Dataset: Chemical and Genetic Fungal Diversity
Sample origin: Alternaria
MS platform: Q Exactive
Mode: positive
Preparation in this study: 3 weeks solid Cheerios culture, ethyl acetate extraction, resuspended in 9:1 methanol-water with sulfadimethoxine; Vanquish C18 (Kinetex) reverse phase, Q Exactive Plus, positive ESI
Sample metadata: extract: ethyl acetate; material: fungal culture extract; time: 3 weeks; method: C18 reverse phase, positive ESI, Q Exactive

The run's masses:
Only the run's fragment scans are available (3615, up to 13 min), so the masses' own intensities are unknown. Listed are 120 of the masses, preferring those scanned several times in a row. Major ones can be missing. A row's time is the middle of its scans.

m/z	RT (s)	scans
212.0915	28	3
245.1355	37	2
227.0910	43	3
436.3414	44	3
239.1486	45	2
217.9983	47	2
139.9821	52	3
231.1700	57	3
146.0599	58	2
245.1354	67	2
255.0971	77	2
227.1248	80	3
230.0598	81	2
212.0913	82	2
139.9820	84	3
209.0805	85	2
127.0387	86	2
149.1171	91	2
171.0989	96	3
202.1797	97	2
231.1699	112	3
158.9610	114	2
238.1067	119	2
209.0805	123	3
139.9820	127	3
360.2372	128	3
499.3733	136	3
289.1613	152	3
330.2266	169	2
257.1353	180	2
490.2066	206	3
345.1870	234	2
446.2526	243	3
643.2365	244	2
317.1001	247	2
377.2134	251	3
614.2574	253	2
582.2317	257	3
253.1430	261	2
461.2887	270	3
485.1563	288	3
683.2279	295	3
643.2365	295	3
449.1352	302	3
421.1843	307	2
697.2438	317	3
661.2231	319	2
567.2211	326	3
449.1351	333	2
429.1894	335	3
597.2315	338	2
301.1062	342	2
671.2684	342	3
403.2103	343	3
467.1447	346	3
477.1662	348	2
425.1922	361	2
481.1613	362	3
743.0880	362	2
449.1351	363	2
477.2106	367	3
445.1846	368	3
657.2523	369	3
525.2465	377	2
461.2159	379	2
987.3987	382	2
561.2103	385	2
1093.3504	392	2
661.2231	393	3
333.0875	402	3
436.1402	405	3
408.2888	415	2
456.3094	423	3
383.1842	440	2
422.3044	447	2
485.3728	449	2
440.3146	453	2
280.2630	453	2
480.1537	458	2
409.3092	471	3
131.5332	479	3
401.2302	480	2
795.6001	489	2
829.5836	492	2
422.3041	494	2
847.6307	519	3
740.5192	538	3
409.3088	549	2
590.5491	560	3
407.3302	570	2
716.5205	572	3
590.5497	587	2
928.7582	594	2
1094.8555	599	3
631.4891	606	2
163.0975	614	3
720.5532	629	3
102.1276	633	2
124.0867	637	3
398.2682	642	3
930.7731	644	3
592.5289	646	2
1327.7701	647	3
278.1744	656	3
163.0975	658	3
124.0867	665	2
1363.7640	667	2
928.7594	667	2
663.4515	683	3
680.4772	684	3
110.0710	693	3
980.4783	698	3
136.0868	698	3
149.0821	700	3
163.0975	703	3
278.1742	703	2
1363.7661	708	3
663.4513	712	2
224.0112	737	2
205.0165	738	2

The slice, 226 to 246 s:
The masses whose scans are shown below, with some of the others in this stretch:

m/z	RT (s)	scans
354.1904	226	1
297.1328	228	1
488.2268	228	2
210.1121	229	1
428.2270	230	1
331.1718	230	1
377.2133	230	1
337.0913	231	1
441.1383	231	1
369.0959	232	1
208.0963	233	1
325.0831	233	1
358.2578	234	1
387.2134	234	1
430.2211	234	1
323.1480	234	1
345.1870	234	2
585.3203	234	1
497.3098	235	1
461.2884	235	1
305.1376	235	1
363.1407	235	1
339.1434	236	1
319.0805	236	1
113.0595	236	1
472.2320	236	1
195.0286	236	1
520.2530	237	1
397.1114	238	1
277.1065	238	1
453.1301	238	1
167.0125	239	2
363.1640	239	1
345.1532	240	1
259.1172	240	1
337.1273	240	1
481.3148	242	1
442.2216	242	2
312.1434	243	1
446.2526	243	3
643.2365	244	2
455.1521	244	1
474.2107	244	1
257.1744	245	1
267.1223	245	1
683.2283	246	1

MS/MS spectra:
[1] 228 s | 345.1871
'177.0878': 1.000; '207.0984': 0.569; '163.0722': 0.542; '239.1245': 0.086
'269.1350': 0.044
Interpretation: Ion formula probably C15H30NaO7+. This ion alone may not settle the call. Estimated probability 0.59.
Peaks: 269.1350 C12H22NaO5+; 239.1245 C11H20NaO4+

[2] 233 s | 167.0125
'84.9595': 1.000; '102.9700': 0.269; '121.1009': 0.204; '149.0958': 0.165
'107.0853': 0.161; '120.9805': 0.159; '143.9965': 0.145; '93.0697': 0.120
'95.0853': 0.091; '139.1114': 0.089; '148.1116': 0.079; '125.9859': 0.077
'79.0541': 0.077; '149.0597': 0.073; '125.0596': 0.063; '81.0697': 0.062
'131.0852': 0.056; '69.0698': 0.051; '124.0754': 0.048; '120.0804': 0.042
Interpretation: Likely inorganic or metal-containing ion. This scan alone may not settle the call. Estimated probability 0.78.

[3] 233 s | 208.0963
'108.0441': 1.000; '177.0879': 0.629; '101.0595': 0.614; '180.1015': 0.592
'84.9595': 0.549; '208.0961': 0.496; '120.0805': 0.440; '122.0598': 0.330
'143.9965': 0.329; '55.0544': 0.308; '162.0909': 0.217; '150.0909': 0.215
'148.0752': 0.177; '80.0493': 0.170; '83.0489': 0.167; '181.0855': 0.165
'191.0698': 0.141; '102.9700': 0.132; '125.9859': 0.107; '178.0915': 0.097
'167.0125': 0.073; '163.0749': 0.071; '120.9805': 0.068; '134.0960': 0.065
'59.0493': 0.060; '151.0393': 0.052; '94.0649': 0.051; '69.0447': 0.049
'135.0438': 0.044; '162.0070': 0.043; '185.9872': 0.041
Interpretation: Composition C11H14NO3+; not identified further. Estimated probability 0.99.
Possible structures (probability): 5-[2-formyl-5-(hydroxymethyl)pyrrol-1-yl]pentanoic acid, O=Cc1ccc(CO)n1CCCCC(=O)O as [M+H-H2O]+ (in silico), p=6%; CC(C)C1C(=O)OCc2ccc(C=O)n21 as [M+H]+, p=6%; CC(CC(=O)O)Cn1c(C=O)ccc1CO as [M+H-H2O]+ (in silico), p=3%; other, p=85%
Peaks: 208.0961 C11H14NO3+ (precursor); 191.0698 C11H11O3+; 181.0855 C10H13O3+; 180.1015 C10H14NO2+; 163.0749 C10H11O2+; 162.0909 C10H12NO+; 151.0393 C8H7O3+; 150.0909 C9H12NO+; 148.0752 C9H10NO+; 135.0438 C8H7O2+; 134.0960 C9H12N+; 122.0598 C7H8NO+; 120.0805 C8H10N+; 108.0441 C6H6NO+; 101.0595 C5H9O2+; 94.0649 C6H8N+; 83.0489 C5H7O+; 80.0493 C5H6N+; 59.0493 C3H7O+; 55.0544 C4H7+

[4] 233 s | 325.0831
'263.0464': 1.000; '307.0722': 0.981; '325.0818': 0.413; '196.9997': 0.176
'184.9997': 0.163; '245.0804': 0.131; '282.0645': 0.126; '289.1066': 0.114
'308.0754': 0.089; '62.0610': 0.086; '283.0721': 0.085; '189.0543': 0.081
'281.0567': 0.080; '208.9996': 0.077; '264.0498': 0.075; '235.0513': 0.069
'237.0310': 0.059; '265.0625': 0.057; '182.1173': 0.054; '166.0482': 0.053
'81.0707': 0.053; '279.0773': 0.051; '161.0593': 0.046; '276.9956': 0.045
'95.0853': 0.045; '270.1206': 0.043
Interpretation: Ion formula probably C16H18ClO5+. Estimated probability 0.65.
Peaks: 325.0818 C16H18ClO5+ (precursor); 307.0722 C16H16ClO4+; 289.1066 C16H17O5+; 283.0721 C14H16ClO4+; 282.0645 C14H15ClO4+•; 281.0567 C14H14ClO4+; 279.0773 C15H16ClO3+; 265.0625 C14H14ClO3+; 263.0464 C14H12ClO3+; 245.0804 C14H13O4+; 237.0310 C12H10ClO3+; 235.0513 C13H12ClO2+; 208.9996 C10H6ClO3+; 196.9997 C9H6ClO3+; 189.0543 C11H9O3+; 184.9997 C8H6ClO3+; 161.0593 C10H9O2+; 95.0853 C7H11+; 81.0707 C6H9+

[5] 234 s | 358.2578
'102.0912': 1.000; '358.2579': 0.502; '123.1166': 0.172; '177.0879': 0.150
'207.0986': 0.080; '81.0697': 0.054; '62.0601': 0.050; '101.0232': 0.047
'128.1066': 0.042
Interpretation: Ion formula probably C19H36NO5+. Estimated probability 0.61.
Possible structures for C19H35NO5 [M+H]+ (probability): CCCCOC(=O)CCC(=O)OC1CC(C)(C)N(CCO)C(C)(C)C1 (in silico), p=12%; other, p=88%
Peaks: 358.2579 C19H36NO5+ (precursor); 128.1066 C7H14NO+; 123.1166 C9H15+; 102.0912 C5H12NO+; 101.0232 C4H5O3+; 81.0697 C6H9+; 62.0601 C2H8NO+

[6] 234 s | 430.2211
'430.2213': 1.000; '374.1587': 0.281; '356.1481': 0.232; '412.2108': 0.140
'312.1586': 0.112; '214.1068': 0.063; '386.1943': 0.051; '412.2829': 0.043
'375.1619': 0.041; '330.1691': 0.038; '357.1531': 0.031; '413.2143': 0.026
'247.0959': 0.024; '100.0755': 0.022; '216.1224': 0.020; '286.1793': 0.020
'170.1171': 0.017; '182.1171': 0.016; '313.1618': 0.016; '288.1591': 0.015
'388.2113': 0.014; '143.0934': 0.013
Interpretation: Ion formula probably C24H32NO6+. Estimated probability 0.88.
Peaks: 430.2213 C24H32NO6+ (precursor); 412.2108 C24H30NO5+; 388.2113 C22H30NO5+; 386.1943 C22H28NO5+; 374.1587 C20H24NO6+; 356.1481 C20H22NO5+; 330.1691 C19H24NO4+; 312.1586 C19H22NO3+; 288.1591 C17H22NO3+; 286.1793 C18H24NO2+; 247.0959 C14H15O4+; 216.1224 C10H18NO4+; 214.1068 C10H16NO4+; 182.1171 C10H16NO2+; 170.1171 C9H16NO2+; 100.0755 C5H10NO+

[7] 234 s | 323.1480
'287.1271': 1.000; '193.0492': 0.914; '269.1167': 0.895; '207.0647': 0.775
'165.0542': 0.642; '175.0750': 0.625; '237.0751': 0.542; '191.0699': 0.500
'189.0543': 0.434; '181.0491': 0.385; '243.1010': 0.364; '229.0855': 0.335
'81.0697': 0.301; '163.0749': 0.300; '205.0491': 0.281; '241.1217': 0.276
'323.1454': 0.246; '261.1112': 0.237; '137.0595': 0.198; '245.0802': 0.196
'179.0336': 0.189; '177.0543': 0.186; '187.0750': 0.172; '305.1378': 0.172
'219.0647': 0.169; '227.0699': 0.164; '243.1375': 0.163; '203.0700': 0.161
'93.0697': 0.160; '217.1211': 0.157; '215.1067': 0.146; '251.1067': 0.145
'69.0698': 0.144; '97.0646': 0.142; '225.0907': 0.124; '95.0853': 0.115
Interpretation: Likely formula C17H22O6 ([M+H]+, ion C17H23O6+). Estimated probability 0.98.
Peaks: 323.1454 C17H23O6+ (precursor); 305.1378 C17H21O5+; 287.1271 C17H19O4+; 269.1167 C17H17O3+; 261.1112 C15H17O4+; 251.1067 C17H15O2+; 245.0802 C14H13O4+; 243.1375 C16H19O2+; 243.1010 C15H15O3+; 241.1217 C16H17O2+; 237.0751 C12H13O5+; 229.0855 C14H13O3+; 227.0699 C14H11O3+; 225.0907 C15H13O2+; 219.0647 C12H11O4+; 217.1211 C14H17O2+; 215.1067 C14H15O2+; 207.0647 C11H11O4+; 205.0491 C11H9O4+; 203.0700 C12H11O3+; 193.0492 C10H9O4+; 191.0699 C11H11O3+; 189.0543 C11H9O3+; 187.0750 C12H11O2+; 181.0491 C9H9O4+; 179.0336 C9H7O4+; 177.0543 C10H9O3+; 175.0750 C11H11O2+; 165.0542 C9H9O3+; 163.0749 C10H11O2+; 137.0595 C8H9O2+; 97.0646 C6H9O+; 95.0853 C7H11+; 93.0697 C7H9+; 81.0697 C6H9+; 69.0698 C5H9+

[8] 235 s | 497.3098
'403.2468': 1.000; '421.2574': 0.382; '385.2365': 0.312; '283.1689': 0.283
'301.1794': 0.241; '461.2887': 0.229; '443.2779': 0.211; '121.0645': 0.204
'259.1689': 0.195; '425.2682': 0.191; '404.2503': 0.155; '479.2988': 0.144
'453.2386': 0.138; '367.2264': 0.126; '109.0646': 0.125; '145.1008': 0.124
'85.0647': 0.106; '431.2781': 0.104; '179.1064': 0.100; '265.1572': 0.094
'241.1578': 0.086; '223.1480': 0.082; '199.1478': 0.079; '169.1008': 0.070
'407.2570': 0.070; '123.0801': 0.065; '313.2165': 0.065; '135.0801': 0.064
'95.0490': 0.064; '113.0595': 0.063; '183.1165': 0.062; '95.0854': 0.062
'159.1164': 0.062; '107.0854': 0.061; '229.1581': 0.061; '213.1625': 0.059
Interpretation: Composition C27H45O8+; not identified further. Estimated probability 0.99.
Peaks: 479.2988 C27H43O7+; 461.2887 C27H41O6+; 443.2779 C27H39O5+; 431.2781 C26H39O5+; 425.2682 C27H37O4+; 421.2574 C24H37O6+; 407.2570 C27H35O3+; 403.2468 C24H35O5+; 385.2365 C24H33O4+; 367.2264 C24H31O3+; 265.1572 C19H21O+; 259.1689 C17H23O2+; 241.1578 C17H21O+; 229.1581 C16H21O+; 223.1480 C17H19+; 213.1625 C16H21+; 199.1478 C15H19+; 183.1165 C14H15+; 179.1064 C11H15O2+; 169.1008 C13H13+; 159.1164 C12H15+; 145.1008 C11H13+; 135.0801 C9H11O+; 123.0801 C8H11O+; 121.0645 C8H9O+; 113.0595 C6H9O2+; 109.0646 C7H9O+; 107.0854 C8H11+; 95.0854 C7H11+; 95.0490 C6H7O+; 85.0647 C5H9O+

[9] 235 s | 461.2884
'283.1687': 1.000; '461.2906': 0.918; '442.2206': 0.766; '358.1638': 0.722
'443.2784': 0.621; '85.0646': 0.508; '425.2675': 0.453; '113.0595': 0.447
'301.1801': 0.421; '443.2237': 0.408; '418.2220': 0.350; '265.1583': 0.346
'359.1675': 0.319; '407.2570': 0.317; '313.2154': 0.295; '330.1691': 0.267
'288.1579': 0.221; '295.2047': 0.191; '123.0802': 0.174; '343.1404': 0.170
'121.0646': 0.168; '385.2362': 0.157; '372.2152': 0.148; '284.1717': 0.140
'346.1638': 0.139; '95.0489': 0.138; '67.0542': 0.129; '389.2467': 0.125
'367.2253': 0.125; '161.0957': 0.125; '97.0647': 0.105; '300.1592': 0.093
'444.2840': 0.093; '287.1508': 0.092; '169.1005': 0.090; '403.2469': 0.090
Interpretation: Composition C27H41O6+; not identified further. Estimated probability 0.95. Class: Steroids and steroid derivatives.
Peaks: 461.2906 C27H41O6+ (precursor); 443.2784 C27H39O5+; 425.2675 C27H37O4+; 407.2570 C27H35O3+; 403.2469 C24H35O5+; 389.2467 C27H33O2+; 385.2362 C24H33O4+; 367.2253 C24H31O3+; 313.2154 C21H29O2+; 301.1801 C19H25O3+; 295.2047 C21H27O+; 283.1687 C19H23O2+; 169.1005 C13H13+; 161.0957 C11H13O+; 123.0802 C8H11O+; 121.0646 C8H9O+; 113.0595 C6H9O2+; 97.0647 C6H9O+; 95.0489 C6H7O+; 85.0646 C5H9O+; 67.0542 C5H7+

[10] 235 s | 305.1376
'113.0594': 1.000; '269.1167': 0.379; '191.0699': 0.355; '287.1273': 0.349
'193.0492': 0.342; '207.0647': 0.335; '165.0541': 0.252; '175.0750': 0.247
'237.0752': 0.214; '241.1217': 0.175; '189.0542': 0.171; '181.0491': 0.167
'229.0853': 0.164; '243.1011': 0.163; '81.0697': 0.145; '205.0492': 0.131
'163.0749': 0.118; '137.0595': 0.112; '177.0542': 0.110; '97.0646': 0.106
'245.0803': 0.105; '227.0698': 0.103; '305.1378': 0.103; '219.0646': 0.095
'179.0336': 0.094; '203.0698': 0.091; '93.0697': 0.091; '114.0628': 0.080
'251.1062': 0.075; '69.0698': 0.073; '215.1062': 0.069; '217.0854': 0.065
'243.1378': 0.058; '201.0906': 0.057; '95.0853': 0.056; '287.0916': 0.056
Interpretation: Appears at about the same time as scan 7, and together they fit one molecule, C17H22O6, as [M+H]+ there and [M+H-H2O]+ here. That would make the ion C17H21O5+.
Peaks: 305.1378 C17H21O5+ (precursor); 287.1273 C17H19O4+; 269.1167 C17H17O3+; 251.1062 C17H15O2+; 245.0803 C14H13O4+; 243.1378 C16H19O2+; 243.1011 C15H15O3+; 241.1217 C16H17O2+; 237.0752 C12H13O5+; 229.0853 C14H13O3+; 227.0698 C14H11O3+; 219.0646 C12H11O4+; 217.0854 C13H13O3+; 215.1062 C14H15O2+; 207.0647 C11H11O4+; 205.0492 C11H9O4+; 203.0698 C12H11O3+; 201.0906 C13H13O2+; 193.0492 C10H9O4+; 191.0699 C11H11O3+; 189.0542 C11H9O3+; 181.0491 C9H9O4+; 179.0336 C9H7O4+; 177.0542 C10H9O3+; 175.0750 C11H11O2+; 165.0541 C9H9O3+; 163.0749 C10H11O2+; 137.0595 C8H9O2+; 113.0594 C6H9O2+; 97.0646 C6H9O+; 95.0853 C7H11+; 93.0697 C7H9+; 81.0697 C6H9+; 69.0698 C5H9+

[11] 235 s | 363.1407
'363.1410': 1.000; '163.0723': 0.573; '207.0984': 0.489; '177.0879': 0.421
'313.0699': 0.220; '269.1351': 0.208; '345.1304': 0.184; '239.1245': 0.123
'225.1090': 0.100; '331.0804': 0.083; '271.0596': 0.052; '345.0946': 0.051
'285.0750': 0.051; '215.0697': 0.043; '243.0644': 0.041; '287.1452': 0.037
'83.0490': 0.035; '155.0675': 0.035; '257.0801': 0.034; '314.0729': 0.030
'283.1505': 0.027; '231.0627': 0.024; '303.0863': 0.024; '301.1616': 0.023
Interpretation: Likely formula C17H24O7 ([M+Na]+, ion C17H24NaO7+). Estimated probability 0.80.
Peaks: 363.1410 C17H24NaO7+ (precursor); 345.1304 C17H22NaO6+; 257.0801 C15H13O4+; 243.0644 C14H11O4+; 239.1245 C11H20NaO4+; 231.0627 C11H12NaO4+; 225.1090 C10H18NaO4+; 207.0984 C10H16NaO3+; 177.0879 C9H14NaO2+; 163.0723 C8H12NaO2+; 155.0675 C6H12NaO3+; 83.0490 C5H7O+

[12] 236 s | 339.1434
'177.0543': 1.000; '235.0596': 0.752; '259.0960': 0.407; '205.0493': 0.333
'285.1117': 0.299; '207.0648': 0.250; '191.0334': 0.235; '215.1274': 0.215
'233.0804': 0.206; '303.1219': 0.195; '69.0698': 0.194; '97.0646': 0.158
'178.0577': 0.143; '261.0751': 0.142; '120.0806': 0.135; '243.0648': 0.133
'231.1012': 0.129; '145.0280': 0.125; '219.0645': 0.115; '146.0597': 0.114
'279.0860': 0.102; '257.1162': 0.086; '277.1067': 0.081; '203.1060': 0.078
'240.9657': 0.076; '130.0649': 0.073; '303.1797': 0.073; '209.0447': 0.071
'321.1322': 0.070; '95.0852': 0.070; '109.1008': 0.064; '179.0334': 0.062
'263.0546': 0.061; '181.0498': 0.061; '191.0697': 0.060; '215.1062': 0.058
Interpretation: Best formula C17H22O7 as [M+H]+; not identified further.
Peaks: 321.1322 C17H21O6+; 303.1219 C17H19O5+; 285.1117 C17H17O4+; 279.0860 C14H15O6+; 277.1067 C15H17O5+; 261.0751 C14H13O5+; 259.0960 C15H15O4+; 257.1162 C16H17O3+; 243.0648 C14H11O4+; 235.0596 C12H11O5+; 233.0804 C13H13O4+; 231.1012 C14H15O3+; 219.0645 C12H11O4+; 215.1274 C11H19O4+; 215.1062 C14H15O2+; 209.0447 C10H9O5+; 207.0648 C11H11O4+; 205.0493 C11H9O4+; 203.1060 C13H15O2+; 191.0697 C11H11O3+; 191.0334 C10H7O4+; 181.0498 C9H9O4+; 179.0334 C9H7O4+; 177.0543 C10H9O3+; 145.0280 C9H5O2+; 109.1008 C8H13+; 97.0646 C6H9O+; 95.0852 C7H11+; 69.0698 C5H9+

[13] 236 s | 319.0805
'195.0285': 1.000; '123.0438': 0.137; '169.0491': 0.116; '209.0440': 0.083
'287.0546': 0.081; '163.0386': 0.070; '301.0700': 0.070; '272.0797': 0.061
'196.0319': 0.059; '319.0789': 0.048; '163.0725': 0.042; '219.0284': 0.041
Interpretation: Likely formula C16H14O7 ([M+H]+, ion C16H15O7+). Estimated probability 0.99.
Possible structures for C16H14O7 [M+H]+ (probability): COC(=O)c1cc(O)cc(O)c1C(=O)c1c(O)cc(C)cc1O, p=27%; Acremonidin E, COC(=O)c1c(O)ccc(O)c1C(=O)c1c(O)cc(C)cc1O, p=8%; Demethylsulochrin, COc1cc(O)cc(C(=O)O)c1C(=O)c1c(O)cc(C)cc1O, p=6%; other, p=59%
Peaks: 319.0789 C16H15O7+ (precursor); 301.0700 C16H13O6+; 287.0546 C15H11O6+; 219.0284 C11H7O5+; 209.0440 C10H9O5+; 195.0285 C9H7O5+; 169.0491 C8H9O4+; 163.0386 C9H7O3+; 123.0438 C7H7O2+

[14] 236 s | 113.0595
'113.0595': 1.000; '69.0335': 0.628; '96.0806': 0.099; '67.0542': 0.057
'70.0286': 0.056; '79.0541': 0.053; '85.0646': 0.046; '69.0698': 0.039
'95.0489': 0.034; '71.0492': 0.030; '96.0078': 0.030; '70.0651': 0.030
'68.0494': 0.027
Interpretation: Composition C6H9O2+; not identified further. Estimated probability 1.00.
Possible structures for C6H10O3 [M+H-H2O]+ (probability): (Hydroxyethyl)methacrylate, C=C(C)C(=O)OCCO, p=39%; other, p=61%
Peaks: 113.0595 C6H9O2+ (precursor); 95.0489 C6H7O+; 85.0646 C5H9O+; 71.0492 C4H7O+; 69.0698 C5H9+; 69.0335 C4H5O+; 67.0542 C5H7+

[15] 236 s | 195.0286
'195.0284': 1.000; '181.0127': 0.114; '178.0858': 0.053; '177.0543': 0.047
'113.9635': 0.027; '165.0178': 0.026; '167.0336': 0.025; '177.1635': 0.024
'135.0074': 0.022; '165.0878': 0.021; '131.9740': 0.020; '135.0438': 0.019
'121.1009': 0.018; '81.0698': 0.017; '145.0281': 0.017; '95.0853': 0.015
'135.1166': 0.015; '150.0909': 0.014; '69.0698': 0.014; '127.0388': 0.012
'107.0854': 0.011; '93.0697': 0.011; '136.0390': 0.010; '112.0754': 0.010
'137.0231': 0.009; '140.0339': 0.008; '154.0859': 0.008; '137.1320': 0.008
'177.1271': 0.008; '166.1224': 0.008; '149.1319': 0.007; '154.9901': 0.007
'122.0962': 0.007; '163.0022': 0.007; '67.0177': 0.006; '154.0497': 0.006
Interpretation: Ion formula probably C9H7O5+.

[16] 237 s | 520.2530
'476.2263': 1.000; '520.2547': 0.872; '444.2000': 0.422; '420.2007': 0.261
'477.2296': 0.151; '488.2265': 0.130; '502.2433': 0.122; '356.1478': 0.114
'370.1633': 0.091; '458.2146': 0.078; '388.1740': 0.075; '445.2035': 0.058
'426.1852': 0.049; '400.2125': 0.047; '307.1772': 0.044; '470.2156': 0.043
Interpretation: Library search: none. No confident formula. Losses from the precursor: H2O to 502.2433, CH4O to 488.2265.

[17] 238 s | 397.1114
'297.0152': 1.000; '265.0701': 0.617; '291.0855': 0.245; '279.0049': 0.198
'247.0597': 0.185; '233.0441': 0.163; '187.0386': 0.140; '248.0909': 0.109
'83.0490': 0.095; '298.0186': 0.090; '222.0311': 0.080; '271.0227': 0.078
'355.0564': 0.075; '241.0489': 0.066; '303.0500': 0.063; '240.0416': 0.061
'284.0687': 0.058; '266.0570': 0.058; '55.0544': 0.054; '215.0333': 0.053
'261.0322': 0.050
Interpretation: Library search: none. No confident formula. Losses from the precursor: C5H8O4 to 265.0701. Small ions: 83.0490 C5H7O+, 55.0544 C4H7+.

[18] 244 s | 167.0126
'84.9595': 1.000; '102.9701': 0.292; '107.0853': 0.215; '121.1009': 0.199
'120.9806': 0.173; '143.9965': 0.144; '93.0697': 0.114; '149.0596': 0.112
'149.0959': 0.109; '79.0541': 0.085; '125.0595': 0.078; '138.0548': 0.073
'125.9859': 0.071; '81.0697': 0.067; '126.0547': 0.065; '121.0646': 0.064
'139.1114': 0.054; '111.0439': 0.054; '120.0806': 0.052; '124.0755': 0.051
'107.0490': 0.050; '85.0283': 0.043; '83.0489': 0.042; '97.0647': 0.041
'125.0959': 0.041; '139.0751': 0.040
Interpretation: Probably not a sample metabolite as such: calcium adduct ion, CaC5H7N2O2+. This scan alone may not settle the call. Estimated probability 0.74.

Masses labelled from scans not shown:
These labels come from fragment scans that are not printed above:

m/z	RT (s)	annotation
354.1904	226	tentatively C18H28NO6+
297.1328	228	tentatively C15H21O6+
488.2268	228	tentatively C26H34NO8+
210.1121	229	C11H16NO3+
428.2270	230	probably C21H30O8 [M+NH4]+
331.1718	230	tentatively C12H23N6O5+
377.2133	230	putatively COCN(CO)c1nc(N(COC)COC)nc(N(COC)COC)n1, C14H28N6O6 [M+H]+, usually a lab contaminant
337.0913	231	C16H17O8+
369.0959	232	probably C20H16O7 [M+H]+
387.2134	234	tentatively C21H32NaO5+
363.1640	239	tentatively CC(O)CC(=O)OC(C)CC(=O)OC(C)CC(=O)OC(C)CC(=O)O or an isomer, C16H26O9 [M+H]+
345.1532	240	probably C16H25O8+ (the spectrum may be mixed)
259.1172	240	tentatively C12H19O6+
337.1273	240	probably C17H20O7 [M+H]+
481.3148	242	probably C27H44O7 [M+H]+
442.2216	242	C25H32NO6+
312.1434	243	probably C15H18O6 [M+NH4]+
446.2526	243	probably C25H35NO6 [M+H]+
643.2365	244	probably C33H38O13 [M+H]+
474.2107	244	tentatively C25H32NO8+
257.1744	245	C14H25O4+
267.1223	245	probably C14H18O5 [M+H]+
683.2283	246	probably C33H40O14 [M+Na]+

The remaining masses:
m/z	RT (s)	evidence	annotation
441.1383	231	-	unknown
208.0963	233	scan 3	C11H14NO3+
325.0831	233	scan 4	tentatively C16H18ClO5+
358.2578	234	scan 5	tentatively C19H36NO5+
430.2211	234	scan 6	tentatively C24H32NO6+
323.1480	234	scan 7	probably C17H22O6 [M+H]+
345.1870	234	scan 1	tentatively C15H30NaO7+
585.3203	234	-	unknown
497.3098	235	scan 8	C27H45O8+
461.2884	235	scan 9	C27H41O6+
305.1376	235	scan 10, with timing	probably [M+H-H2O]+ of the molecule that gives 323.1480 (C17H22O6)
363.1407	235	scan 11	probably C17H24O7 [M+Na]+
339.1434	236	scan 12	probably C17H22O7 [M+H]+
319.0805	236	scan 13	probably C16H14O7 [M+H]+
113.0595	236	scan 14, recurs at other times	C6H9O2+ (perhaps background, or a peak's tail)
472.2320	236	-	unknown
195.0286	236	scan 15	tentatively C9H7O5+
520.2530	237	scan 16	unknown
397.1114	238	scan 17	unknown
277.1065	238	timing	probably [M+H-H2O]+ of the molecule that gives 312.1434 (C15H18O6)
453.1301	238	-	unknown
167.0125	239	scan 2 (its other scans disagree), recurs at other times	probably an inorganic or metal-containing ion (perhaps background, or a peak's tail)
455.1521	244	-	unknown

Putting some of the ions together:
- At 234 s, 2 masses probably come from one molecule, C17H22O6: 323.1480 [M+H]+ and 305.1376 [M+H-H2O]+.
- At 243 s, 2 masses probably come from one molecule, C15H18O6: 312.1434 [M+NH4]+ and 277.1065 [M+H-H2O]+.